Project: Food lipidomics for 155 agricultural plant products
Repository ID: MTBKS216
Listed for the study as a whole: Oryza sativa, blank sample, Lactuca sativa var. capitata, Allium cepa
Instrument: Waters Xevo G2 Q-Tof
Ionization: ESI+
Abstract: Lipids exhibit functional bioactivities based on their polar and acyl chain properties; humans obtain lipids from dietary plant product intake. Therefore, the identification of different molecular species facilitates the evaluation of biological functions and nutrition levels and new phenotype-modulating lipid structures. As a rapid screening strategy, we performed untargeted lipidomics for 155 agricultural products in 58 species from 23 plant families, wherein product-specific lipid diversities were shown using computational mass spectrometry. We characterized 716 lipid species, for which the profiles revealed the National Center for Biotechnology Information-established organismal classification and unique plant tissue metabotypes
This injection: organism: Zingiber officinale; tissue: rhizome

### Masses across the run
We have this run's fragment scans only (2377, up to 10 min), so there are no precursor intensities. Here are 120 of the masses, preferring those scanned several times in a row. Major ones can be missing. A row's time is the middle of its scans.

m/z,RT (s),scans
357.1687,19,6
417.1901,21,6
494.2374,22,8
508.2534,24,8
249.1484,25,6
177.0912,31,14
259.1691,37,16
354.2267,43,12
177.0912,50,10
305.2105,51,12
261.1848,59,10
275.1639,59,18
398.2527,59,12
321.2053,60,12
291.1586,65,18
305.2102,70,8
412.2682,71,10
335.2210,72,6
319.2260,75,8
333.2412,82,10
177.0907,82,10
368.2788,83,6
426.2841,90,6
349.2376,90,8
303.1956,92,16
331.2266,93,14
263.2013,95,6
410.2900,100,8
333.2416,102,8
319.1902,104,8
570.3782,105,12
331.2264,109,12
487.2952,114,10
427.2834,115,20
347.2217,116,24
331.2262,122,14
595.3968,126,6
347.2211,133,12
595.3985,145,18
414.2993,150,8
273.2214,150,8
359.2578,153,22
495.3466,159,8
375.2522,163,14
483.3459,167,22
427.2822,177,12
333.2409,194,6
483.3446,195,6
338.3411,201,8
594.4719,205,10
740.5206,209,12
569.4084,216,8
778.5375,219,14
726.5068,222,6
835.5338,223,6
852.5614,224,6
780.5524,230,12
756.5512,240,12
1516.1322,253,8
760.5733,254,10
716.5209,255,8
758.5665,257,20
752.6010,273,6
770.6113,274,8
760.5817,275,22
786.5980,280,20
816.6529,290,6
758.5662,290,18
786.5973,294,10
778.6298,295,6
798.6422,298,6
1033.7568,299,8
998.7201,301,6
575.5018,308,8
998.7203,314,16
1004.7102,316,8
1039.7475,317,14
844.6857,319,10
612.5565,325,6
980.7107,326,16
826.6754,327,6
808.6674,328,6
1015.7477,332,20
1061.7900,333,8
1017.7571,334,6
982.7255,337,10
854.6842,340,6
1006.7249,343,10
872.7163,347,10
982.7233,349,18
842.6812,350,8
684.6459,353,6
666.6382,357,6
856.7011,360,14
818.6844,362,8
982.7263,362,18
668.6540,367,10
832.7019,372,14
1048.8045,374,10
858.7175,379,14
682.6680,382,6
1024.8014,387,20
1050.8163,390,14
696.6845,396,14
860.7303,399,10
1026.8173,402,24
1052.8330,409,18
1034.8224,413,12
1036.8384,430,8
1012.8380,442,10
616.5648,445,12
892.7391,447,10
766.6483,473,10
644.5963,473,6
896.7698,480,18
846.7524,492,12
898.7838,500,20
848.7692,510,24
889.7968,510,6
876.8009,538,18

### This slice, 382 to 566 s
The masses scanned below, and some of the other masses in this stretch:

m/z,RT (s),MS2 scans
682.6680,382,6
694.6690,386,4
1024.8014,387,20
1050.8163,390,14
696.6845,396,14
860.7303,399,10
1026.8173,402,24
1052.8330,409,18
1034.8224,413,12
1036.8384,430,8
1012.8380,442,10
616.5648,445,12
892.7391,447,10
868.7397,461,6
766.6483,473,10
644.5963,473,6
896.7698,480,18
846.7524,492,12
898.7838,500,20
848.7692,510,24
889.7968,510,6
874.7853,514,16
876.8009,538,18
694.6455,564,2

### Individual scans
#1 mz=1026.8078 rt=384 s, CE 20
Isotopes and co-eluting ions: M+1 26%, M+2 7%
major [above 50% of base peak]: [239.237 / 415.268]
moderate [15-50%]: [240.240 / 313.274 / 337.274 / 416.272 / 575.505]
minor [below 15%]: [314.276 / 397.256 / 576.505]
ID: Ion C59H110NO12+, likely [M+NH4]+ of C59H106O12; structure open. (p = 0.91) Class: Organooxygen compounds. What was isolated is the M+2 isotope of that ion.

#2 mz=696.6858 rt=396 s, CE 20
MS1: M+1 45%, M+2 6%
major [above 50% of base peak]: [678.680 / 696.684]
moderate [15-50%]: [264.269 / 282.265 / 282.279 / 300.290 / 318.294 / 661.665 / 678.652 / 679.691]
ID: Ion C44H90NO4+, likely [M+H]+ of C44H89NO4; structure open. (p = 0.80). Class: Sphingolipids.
Peaks: 696.684 = C44H90NO4+ (precursor); 678.680 = C44H88NO3+ (H2O lost); 300.290 = C18H38NO2+; 282.279 = C18H36NO+; 264.269 = C18H34N+

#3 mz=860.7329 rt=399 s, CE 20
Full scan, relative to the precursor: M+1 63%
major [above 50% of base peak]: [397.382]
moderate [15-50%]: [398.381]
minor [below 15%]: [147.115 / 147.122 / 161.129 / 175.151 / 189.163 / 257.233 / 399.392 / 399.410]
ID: Composition C53H98NO7+; not identified further. (p = 1.00). Class: Steroids and steroid derivatives.
Peaks: 398.381 = C28H48N+; 397.382 = C29H49+

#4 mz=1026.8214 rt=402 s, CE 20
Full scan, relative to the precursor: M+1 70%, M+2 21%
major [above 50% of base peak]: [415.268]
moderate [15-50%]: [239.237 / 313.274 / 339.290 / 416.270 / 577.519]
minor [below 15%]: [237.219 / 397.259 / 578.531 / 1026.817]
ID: Best ion formula, uncertain: C59H112NO12+. (p = 0.58).
Peaks: 1026.817 = C59H112NO12+ (precursor); 577.519 = C37H69O4+; 415.268 = C22H39O7+; 397.259 = C22H37O6+; 339.290 = C21H39O3+; 313.274 = C19H37O3+; 239.237 = C16H31O+
Ranked candidates for C59H108O12 [M+NH4]+: CCCCCCCCC=CCCCCCCCC(=O)OCC(COC1OC(C(=O)O)C(O)C(O)C1OC(=O)CCCCCCCCCCCCCCC)OC(=O)CCCCCCCCCCCCCCC: 0.48; something else: 0.52

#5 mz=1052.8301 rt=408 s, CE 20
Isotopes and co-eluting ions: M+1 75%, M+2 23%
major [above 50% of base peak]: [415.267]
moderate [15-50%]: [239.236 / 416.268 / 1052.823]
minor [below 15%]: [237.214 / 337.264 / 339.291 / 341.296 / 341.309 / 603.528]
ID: [M+NH4]+ of C61H110O12; a weak lead is CCCCCC=CCC=CCCCCCCCC(=O)OCC(COC1OC(C(=O)O)C(O)C(O)C1OC(=O)CCCCCCCCCCCCCCC)OC(=O)CCCCCCCCCCCCCCCCC or something close to it. (p = 0.52).
Peaks: 1052.823 = C61H114NO12+ (precursor); 339.291 = C21H39O3+; 239.236 = C16H31O+

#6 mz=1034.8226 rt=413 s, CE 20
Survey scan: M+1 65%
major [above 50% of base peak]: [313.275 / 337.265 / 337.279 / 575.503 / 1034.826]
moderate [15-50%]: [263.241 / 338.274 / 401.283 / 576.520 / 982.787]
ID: Best ion formula, uncertain: C61H112NO11+. This ion alone may not settle the call. (p = 0.66).
Peaks: 1034.826 = C61H112NO11+ (precursor); 982.787 = C57H108NO11+ (C4H4 lost); 576.520 = C33H70NO6+; 575.503 = C37H67O4+; 401.283 = C29H37O+; 313.275 = C19H37O3+

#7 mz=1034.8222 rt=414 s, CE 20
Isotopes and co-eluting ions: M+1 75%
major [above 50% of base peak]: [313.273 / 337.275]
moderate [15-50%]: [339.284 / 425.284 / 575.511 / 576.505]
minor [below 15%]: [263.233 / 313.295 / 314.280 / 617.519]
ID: Best ion formula, uncertain: C61H112NO11+. This ion alone may not settle the call. (p = 0.61).
Peaks: 617.519 = C39H69O5+; 425.284 = C31H37O+; 337.275 = C21H37O3+; 313.273 = C19H37O3+

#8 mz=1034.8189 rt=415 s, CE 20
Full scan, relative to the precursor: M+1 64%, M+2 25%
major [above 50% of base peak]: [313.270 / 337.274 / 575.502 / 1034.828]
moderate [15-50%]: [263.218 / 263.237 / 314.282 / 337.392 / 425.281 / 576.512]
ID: Best ion formula, uncertain: C61H112NO11+. This ion alone may not settle the call. (p = 0.62).
Peaks: 1034.828 = C61H112NO11+ (precursor); 575.502 = C37H67O4+; 425.281 = C31H37O+; 337.274 = C21H37O3+; 314.282 = C22H36N+; 263.237 = C18H31O+

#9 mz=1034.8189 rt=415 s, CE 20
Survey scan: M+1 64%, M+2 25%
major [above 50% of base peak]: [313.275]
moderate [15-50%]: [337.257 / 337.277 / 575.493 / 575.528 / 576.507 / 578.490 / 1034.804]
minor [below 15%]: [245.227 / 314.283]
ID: Best ion formula, uncertain: C61H112NO11+. This ion alone may not settle the call. (p = 0.66).
Peaks: 575.528 = C34H71O6+; 575.493 = C33H67O7+; 337.257 = C17H37O6+; 314.283 = C22H36N+; 313.275 = C19H37O3+; 245.227 = C18H29+

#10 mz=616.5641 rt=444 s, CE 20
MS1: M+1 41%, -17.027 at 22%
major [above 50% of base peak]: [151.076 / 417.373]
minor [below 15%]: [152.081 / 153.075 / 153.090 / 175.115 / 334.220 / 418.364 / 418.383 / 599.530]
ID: Ion C40H74NO3+, likely [M+NH4]+ of C40H70O3; structure open. (p = 0.98).
Peaks: 417.373 = C28H49O2+; 153.090 = C9H13O2+; 151.076 = C9H11O2+
Ranked candidates for C40H70O3 [M+NH4]+: CCCCCCCCCCCC(=O)Oc1cc2c(c(C)c1C)OC(C)(CCCC(C)CCCC(C)CCCC(C)C)CC2 (in silico): 0.14; CCCCCCCCCCCC(=O)Oc1cc(C)c2c(c1C)CCC(C)(CCCC(C)CCCC(C)CCCC(C)C)O2 (in silico): 0.06; something else: 0.80

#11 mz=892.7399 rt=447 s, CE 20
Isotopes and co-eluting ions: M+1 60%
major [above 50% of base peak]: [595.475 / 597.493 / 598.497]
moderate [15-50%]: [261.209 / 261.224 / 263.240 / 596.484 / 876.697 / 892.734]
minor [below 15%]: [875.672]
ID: Composition C57H98NO6+; not identified further. (p = 0.97). Class: Glycerolipids. A better scan would help confirm this.
Peaks: 892.734 = C57H98NO6+ (precursor); 597.493 = C39H65O4+; 596.484 = C35H66NO6+; 595.475 = C39H63O4+

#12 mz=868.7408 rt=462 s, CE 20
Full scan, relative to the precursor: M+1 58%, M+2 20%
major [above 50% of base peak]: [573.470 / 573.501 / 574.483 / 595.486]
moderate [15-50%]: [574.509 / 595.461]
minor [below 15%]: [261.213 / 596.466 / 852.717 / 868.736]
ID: Composition C55H98NO6+; not identified further. (p = 0.96). Class: Glycerolipids. A better scan would help confirm this.
Peaks: 868.736 = C55H98NO6+ (precursor); 574.509 = C33H68NO6+; 574.483 = C36H64NO4+

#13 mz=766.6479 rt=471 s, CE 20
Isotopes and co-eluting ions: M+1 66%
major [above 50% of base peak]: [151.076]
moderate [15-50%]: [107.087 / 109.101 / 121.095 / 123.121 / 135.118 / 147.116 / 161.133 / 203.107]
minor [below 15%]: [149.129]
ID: Ion C53H84NO2+, likely [M+NH4]+ of C53H80O2; structure open. (p = 0.78).
Peaks: 203.107 = C13H15O2+; 161.133 = C12H17+; 151.076 = C9H11O2+; 147.116 = C11H15+; 135.118 = C10H15+; 109.101 = C8H13+; 107.087 = C8H11+
Ranked candidates for C53H80O2 [M+NH4]+: Plastoquinone, CC(C)=CCCC(C)=CCCC(C)=CCCC(C)=CCCC(C)=CCCC(C)=CCCC(C)=CCCC(C)=CCCC(C)=CCC1=CC(=O)C(C)=C(C)C1=O: 0.46; CC(C)=CCCC(C)=CCCC(C)=CCCC(C)=CCCC(C)=CCCC=C(C)CCC(C)=CCCC(C)=CCCC(C)=CCC1=CC(=O)C(C)=C(C)C1=O: 0.04; something else: 0.50

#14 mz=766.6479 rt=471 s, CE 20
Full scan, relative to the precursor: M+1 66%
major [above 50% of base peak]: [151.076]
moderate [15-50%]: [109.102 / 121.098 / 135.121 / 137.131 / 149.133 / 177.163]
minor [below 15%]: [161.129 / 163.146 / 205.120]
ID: [M+NH4]+ of C53H80O2; a weak lead is Plastoquinone, CC(C)=CCCC(C)=CCCC(C)=CCCC(C)=CCCC(C)=CCCC(C)=CCCC(C)=CCCC(C)=CCCC(C)=CCC1=CC(=O)C(C)=C(C)C1=O or something close to it. (p = 0.51). Class: Prenol lipids. A better scan would help confirm this.
Peaks: 177.163 = C13H21+; 151.076 = C9H11O2+; 149.133 = C11H17+; 137.131 = C10H17+; 109.102 = C8H13+
Ranked candidates for C53H80O2 [M+NH4]+: Plastoquinone, CC(C)=CCCC(C)=CCCC(C)=CCCC(C)=CCCC(C)=CCCC(C)=CCCC(C)=CCCC(C)=CCCC(C)=CCC1=CC(=O)C(C)=C(C)C1=O: 0.28; CC(C)=CCCC(C)=CCCC(C)=CCCC(C)=CCCC(C)=CCCC=C(C)CCC(C)=CCCC(C)=CCCC(C)=CCC1=CC(=O)C(C)=C(C)C1=O: 0.05; CC(C)=CCCC(C)=CCCC(C)=CCCC(C)=CCCC(C)=CCCC(C)=CCCC(C)=CCCC(C)=CCCC(C)=CCCC1=CC(=O)C=C(C)C1=O: 0.03; something else: 0.64

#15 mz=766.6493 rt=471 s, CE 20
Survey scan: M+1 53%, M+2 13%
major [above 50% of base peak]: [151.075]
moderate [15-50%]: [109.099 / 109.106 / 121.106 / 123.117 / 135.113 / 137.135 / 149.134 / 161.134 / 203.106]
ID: Ion C53H84NO2+, likely [M+NH4]+ of C53H80O2; structure open. (p = 0.79).
Peaks: 203.106 = C13H15O2+; 161.134 = C12H17+; 151.075 = C9H11O2+; 149.134 = C11H17+; 123.117 = C9H15+
Ranked candidates for C53H80O2 [M+NH4]+: Plastoquinone, CC(C)=CCCC(C)=CCCC(C)=CCCC(C)=CCCC(C)=CCCC(C)=CCCC(C)=CCCC(C)=CCCC(C)=CCC1=CC(=O)C(C)=C(C)C1=O: 0.46; CC(C)=CCCC(C)=CCCC(C)=CCCC(C)=CCCC(C)=CCCC=C(C)CCC(C)=CCCC(C)=CCCC(C)=CCC1=CC(=O)C(C)=C(C)C1=O: 0.04; something else: 0.50

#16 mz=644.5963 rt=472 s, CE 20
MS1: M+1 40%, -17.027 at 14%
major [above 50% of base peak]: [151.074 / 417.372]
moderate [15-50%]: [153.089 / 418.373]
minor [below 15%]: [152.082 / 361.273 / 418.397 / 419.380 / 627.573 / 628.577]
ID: Ion C42H78NO3+, likely [M+NH4]+ of C42H74O3; structure open. (p = 0.98).
Peaks: 627.573 = C42H75O3+ (NH3 lost); 417.372 = C28H49O2+; 361.273 = C23H37O3+; 153.089 = C9H13O2+; 151.074 = C9H11O2+
Ranked candidates for C42H74O3 [M+NH4]+: CCCCCCCCCCCCCC(=O)Oc1cc2c(c(C)c1C)OC(C)(CCCC(C)CCCC(C)CCCC(C)C)CC2 (in silico): 0.10; CCCCCCCCCCCCCCCCC1(C)CCc2cc(OC(=O)CCCCCCCCCCCCC)c(C)c(C)c2O1 (in silico): 0.07; something else: 0.83

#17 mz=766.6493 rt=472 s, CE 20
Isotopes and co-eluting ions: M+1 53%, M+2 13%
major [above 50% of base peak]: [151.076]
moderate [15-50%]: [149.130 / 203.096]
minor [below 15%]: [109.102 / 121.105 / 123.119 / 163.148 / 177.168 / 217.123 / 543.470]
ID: Ion C53H84NO2+, likely [M+NH4]+ of C53H80O2; structure open. A better scan would help confirm this. (p = 0.79).
Peaks: 217.123 = C14H17O2+; 163.148 = C12H19+; 151.076 = C9H11O2+; 109.102 = C8H13+
Ranked candidates for C53H80O2 [M+NH4]+: Plastoquinone, CC(C)=CCCC(C)=CCCC(C)=CCCC(C)=CCCC(C)=CCCC(C)=CCCC(C)=CCCC(C)=CCCC(C)=CCC1=CC(=O)C(C)=C(C)C1=O: 0.33; CC(C)=CCCC(C)=CCCC(C)=CCCC(C)=CCCC(C)=CCCC=C(C)CCC(C)=CCCC(C)=CCCC(C)=CCC1=CC(=O)C(C)=C(C)C1=O: 0.03; something else: 0.64

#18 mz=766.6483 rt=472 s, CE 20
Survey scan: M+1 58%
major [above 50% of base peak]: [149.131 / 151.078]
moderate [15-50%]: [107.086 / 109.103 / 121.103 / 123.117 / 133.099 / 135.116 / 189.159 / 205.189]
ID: Best ion formula, uncertain: C53H84NO2+. A better scan would help confirm this. Some main peaks are unassigned, so the spectrum may be mixed.

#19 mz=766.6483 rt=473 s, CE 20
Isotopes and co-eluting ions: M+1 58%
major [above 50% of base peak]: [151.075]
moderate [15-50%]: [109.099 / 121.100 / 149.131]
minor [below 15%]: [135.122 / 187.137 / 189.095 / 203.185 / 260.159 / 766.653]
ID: Ion C53H84NO2+, likely [M+NH4]+ of C53H80O2; structure open. A better scan would help confirm this. (p = 0.79).
Peaks: 766.653 = C53H84NO2+ (precursor); 151.075 = C9H11O2+; 121.100 = C9H13+
Ranked candidates for C53H80O2 [M+NH4]+: Plastoquinone, CC(C)=CCCC(C)=CCCC(C)=CCCC(C)=CCCC(C)=CCCC(C)=CCCC(C)=CCCC(C)=CCCC(C)=CCC1=CC(=O)C(C)=C(C)C1=O: 0.33; CC(C)=CCCC(C)=CCCC(C)=CCCC(C)=CCCC(C)=CCCC=C(C)CCC(C)=CCCC(C)=CCCC(C)=CCC1=CC(=O)C(C)=C(C)C1=O: 0.03; something else: 0.64

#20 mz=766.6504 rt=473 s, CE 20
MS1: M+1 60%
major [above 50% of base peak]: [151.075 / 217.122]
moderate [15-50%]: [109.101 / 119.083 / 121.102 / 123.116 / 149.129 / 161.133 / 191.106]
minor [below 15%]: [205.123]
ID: Ion C53H84NO2+, likely [M+NH4]+ of C53H80O2; structure open. A better scan would help confirm this. (p = 0.79).
Peaks: 217.122 = C14H17O2+; 205.123 = C13H17O2+; 191.106 = C12H15O2+; 161.133 = C12H17+; 151.075 = C9H11O2+; 123.116 = C9H15+; 121.102 = C9H13+; 109.101 = C8H13+
Ranked candidates for C53H80O2 [M+NH4]+: Plastoquinone, CC(C)=CCCC(C)=CCCC(C)=CCCC(C)=CCCC(C)=CCCC(C)=CCCC(C)=CCCC(C)=CCCC(C)=CCC1=CC(=O)C(C)=C(C)C1=O: 0.33; CC(C)=CCCC(C)=CCCC(C)=CCCC(C)=CCCC(C)=CCCC=C(C)CCC(C)=CCCC(C)=CCCC(C)=CCC1=CC(=O)C(C)=C(C)C1=O: 0.03; something else: 0.64

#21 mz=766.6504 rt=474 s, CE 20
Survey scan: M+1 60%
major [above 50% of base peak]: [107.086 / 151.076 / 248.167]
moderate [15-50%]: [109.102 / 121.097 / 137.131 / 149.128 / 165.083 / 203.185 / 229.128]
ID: Best ion formula, uncertain: C53H84NO2+. A better scan would help confirm this. Some main peaks are unassigned, so the spectrum may be mixed.

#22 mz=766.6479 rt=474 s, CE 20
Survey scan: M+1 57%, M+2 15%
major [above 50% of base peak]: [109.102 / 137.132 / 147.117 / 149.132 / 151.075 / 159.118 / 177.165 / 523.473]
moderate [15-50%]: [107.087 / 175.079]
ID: Best ion formula, uncertain: C53H84NO2+. A better scan would help confirm this. (p = 0.83).
Peaks: 177.165 = C13H21+; 159.118 = C12H15+; 151.075 = C9H11O2+; 149.132 = C11H17+; 147.117 = C11H15+; 137.132 = C10H17+; 109.102 = C8H13+

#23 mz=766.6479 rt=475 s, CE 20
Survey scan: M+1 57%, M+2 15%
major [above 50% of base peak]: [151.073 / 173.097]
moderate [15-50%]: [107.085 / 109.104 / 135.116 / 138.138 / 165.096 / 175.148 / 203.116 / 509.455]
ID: Best ion formula, uncertain: C53H84NO2+. A better scan would help confirm this. Some main peaks are unassigned, so the spectrum may be mixed.

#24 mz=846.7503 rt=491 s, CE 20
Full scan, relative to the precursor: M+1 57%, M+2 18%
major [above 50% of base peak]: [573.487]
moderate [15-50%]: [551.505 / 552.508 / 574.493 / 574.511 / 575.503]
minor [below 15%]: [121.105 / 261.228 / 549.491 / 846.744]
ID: [M+NH4]+ of TG 50:3, C53H96O6 (rule-based lipid annotation). Sum composition; the individual chains are not resolved.
Peaks: 575.503 = C37H67O4+; 573.487 = C37H65O4+; 551.505 = C35H67O4+

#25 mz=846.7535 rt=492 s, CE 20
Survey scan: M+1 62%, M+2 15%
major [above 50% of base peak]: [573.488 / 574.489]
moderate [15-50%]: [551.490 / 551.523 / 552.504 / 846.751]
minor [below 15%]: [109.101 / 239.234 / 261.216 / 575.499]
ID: Composition C53H100NO6+; not identified further. (p = 1.00). Class: Glycerolipids.
Peaks: 846.751 = C53H100NO6+ (precursor); 575.499 = C37H67O4+; 574.489 = C36H64NO4+; 573.488 = C37H65O4+; 109.101 = C8H13+

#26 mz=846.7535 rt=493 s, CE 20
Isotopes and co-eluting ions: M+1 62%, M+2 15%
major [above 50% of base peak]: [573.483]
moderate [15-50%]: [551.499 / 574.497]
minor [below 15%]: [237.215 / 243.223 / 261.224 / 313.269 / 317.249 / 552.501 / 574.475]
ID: triacylglycerol; TG 50:3; C53H96O6; [M+NH4]+. Only the total of carbons and double bonds is known.
Peaks: 573.483 = C37H65O4+; 551.499 = C35H67O4+; 317.249 = C21H33O2+

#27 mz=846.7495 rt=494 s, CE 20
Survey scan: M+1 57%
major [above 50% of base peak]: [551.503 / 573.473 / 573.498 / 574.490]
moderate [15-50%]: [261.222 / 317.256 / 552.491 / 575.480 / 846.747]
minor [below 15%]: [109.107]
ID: Composition C53H100NO6+; not identified further. (p = 0.97). Class: Glycerolipids.
Peaks: 846.747 = C53H100NO6+ (precursor); 551.503 = C35H67O4+; 261.222 = C18H29O+

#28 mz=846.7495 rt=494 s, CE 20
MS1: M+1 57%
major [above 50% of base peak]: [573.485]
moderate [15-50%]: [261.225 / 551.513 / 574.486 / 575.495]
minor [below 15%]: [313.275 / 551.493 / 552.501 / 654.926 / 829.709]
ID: Composition C53H100NO6+; not identified further. (p = 1.00). Class: Glycerolipids.
Peaks: 574.486 = C36H64NO4+; 573.485 = C37H65O4+; 552.501 = C34H66NO4+; 313.275 = C19H37O3+

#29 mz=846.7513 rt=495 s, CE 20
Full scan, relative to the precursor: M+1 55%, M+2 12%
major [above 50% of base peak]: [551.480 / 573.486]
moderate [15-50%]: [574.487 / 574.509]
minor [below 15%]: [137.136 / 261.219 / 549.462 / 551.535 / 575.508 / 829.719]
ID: Composition C53H100NO6+; not identified further. (p = 0.94). Class: Glycerolipids.
Peaks: 575.508 = C37H67O4+; 574.509 = C33H68NO6+; 573.486 = C37H65O4+; 551.535 = C36H71O3+; 261.219 = C18H29O+

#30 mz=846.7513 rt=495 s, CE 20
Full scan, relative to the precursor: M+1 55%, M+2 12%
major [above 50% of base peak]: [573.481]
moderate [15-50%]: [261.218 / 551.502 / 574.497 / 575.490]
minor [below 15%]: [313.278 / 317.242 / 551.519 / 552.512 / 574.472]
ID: Composition C53H100NO6+; not identified further. A better scan would help confirm this. (p = 0.95).
Peaks: 551.502 = C35H67O4+

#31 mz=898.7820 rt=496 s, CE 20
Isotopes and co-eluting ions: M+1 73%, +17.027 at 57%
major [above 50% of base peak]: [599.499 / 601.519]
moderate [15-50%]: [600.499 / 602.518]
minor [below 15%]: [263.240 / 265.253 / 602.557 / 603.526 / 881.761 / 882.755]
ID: Composition C57H104NO6+; not identified further. (p = 1.00). Class: Glycerolipids.
Peaks: 882.755 = C56H100NO6+ (CH4 lost); 881.761 = C57H101O6+ (NH3 lost); 602.518 = C38H68NO4+; 601.519 = C39H69O4+; 600.499 = C38H66NO4+; 599.499 = C39H67O4+; 265.253 = C18H33O+

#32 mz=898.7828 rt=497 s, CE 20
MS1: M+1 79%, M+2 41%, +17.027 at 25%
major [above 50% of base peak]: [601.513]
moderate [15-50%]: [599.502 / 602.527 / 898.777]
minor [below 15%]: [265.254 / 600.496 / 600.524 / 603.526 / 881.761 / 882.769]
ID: Lipid: TG 54:5 (C57H100O6, [M+NH4]+).
Peaks: 898.777 = C57H104NO6+ (precursor); 881.761 = C57H101O6+ (NH3 lost); 600.524 = C35H70NO6+; 600.496 = C38H66NO4+; 599.502 = C39H67O4+; 265.254 = C18H33O+

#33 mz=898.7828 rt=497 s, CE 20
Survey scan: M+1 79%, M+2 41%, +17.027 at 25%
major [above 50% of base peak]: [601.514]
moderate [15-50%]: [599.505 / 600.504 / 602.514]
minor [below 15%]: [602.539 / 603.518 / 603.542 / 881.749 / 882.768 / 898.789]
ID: Composition C57H104NO6+; not identified further. (p = 0.99). Class: Glycerolipids.
Peaks: 898.789 = C57H104NO6+ (precursor); 602.539 = C35H72NO6+; 602.514 = C38H68NO4+; 601.514 = C39H69O4+; 600.504 = C38H66NO4+; 599.505 = C39H67O4+

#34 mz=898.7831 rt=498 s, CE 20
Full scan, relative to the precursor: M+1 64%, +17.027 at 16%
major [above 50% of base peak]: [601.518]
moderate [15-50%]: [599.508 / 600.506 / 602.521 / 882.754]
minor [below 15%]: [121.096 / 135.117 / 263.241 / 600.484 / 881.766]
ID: triacylglycerol; TG 54:5; C57H100O6; [M+NH4]+.
Peaks: 882.754 = C56H100NO6+ (CH4 lost); 881.766 = C57H101O6+ (NH3 lost); 601.518 = C39H69O4+; 599.508 = C39H67O4+; 135.117 = C10H15+

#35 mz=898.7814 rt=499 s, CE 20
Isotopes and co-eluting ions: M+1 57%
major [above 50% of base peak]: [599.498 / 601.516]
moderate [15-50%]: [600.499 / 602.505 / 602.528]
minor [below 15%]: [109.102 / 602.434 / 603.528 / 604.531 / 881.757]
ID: Composition C57H104NO6+; not identified further. (p = 0.99). Class: Glycerolipids.
Peaks: 881.757 = C57H101O6+ (NH3 lost); 601.516 = C39H69O4+; 599.498 = C39H67O4+; 109.102 = C8H13+

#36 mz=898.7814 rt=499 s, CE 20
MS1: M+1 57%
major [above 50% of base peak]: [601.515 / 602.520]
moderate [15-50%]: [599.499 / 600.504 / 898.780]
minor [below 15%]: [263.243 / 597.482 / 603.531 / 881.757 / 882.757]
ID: Composition C57H104NO6+; not identified further. (p = 0.99). Class: Glycerolipids.
Peaks: 898.780 = C57H104NO6+ (precursor); 882.757 = C56H100NO6+ (CH4 lost); 881.757 = C57H101O6+ (NH3 lost); 603.531 = C39H71O4+; 602.520 = C38H68NO4+; 601.515 = C39H69O4+; 600.504 = C38H66NO4+; 599.499 = C39H67O4+; 597.482 = C39H65O4+

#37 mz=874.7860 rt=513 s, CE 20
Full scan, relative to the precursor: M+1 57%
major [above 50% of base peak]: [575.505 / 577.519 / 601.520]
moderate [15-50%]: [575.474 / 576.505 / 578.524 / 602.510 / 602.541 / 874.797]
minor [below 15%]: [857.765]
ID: Composition C55H104NO6+; not identified further. (p = 1.00). Class: Glycerolipids.
Peaks: 857.765 = C55H101O6+ (NH3 lost); 602.541 = C35H72NO6+; 602.510 = C38H68NO4+; 601.520 = C39H69O4+; 577.519 = C37H69O4+; 575.505 = C37H67O4+

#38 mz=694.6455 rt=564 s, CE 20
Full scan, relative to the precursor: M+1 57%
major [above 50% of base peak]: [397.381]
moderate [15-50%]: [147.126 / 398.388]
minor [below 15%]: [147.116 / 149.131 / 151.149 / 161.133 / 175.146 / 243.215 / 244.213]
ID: [M+NH4]+ of C47H80O2; probably SE 29:1/18:2, CCCCCC=CCC=CCCCCCCCC(=O)OC1CCC2(C)C(=CCC3C2CCC2(C)C(C(C)CCC(CC)C(C)C)CCC32)C1 or a near isomer. (p = 0.75). Class: Steroids and steroid derivatives.
Peaks: 397.381 = C29H49+; 161.133 = C12H17+; 151.149 = C11H19+; 149.131 = C11H17+; 147.116 = C11H15+
Ranked candidates for C47H80O2 [M+NH4]+: SE 29:1/18:2, CCCCCC=CCC=CCCCCCCCC(=O)OC1CCC2(C)C(=CCC3C2CCC2(C)C(C(C)CCC(CC)C(C)C)CCC32)C1: 0.24; CCCCCCC=CC=CCCCCCCCC(=O)OC1CCC2(C)C(=CCC3C2CCC2(C)C(C(C)CCC(CC)C(C)C)CCC32)C1: 0.10; CC=C(CCC(C)C1CCC2C3CC=C4CC(OC(=O)CCCCCCCC=CCCCCCCCC)CCC4(C)C3CCC12C)C(C)C: 0.09; CCC=CCC=CCC=CCCCCCCCC(=O)OC1CCC2(C)C(CCC3C2CCC2(C)C(C(C)CCC(CC)C(C)C)CCC32)C1: 0.06; something else: 0.51

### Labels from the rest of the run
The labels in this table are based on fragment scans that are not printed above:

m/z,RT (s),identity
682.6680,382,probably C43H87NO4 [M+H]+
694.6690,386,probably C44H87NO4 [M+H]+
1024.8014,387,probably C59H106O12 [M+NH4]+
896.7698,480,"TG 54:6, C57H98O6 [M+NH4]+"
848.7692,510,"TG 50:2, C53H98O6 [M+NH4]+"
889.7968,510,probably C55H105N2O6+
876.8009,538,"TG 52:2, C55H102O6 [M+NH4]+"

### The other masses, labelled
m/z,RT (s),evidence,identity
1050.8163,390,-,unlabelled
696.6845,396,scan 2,probably C44H89NO4 [M+H]+
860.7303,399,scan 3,C53H98NO7+
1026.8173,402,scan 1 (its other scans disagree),perhaps an isotope peak of C59H110NO12+
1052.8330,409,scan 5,"tentatively CCCCCC=CCC=CCCCCCCCC(=O)OCC(COC1OC(C(=O)O)C(O)C(O)C1OC(=O)CCCCCCCCCCCCCCC)OC(=O)CCCCCCCCCCCCCCCCC or an isomer, C61H110O12 [M+NH4]+"
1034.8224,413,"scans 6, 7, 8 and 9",tentatively C61H112NO11+
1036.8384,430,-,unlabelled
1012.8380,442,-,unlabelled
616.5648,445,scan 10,probably C40H70O3 [M+NH4]+
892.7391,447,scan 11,probably C57H98NO6+
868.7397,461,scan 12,probably C55H98NO6+
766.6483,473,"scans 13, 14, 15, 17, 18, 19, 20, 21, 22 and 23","tentatively Plastoquinone or an isomer, C53H80O2 [M+NH4]+"
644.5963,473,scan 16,probably C42H74O3 [M+NH4]+
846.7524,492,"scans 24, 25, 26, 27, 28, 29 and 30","TG 50:3, C53H96O6 [M+NH4]+"
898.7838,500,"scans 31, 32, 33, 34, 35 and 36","TG 54:5, C57H100O6 [M+NH4]+"
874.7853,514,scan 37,C55H104NO6+
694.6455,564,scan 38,"likely SE 29:1/18:2 or an isomer, C47H80O2 [M+NH4]+"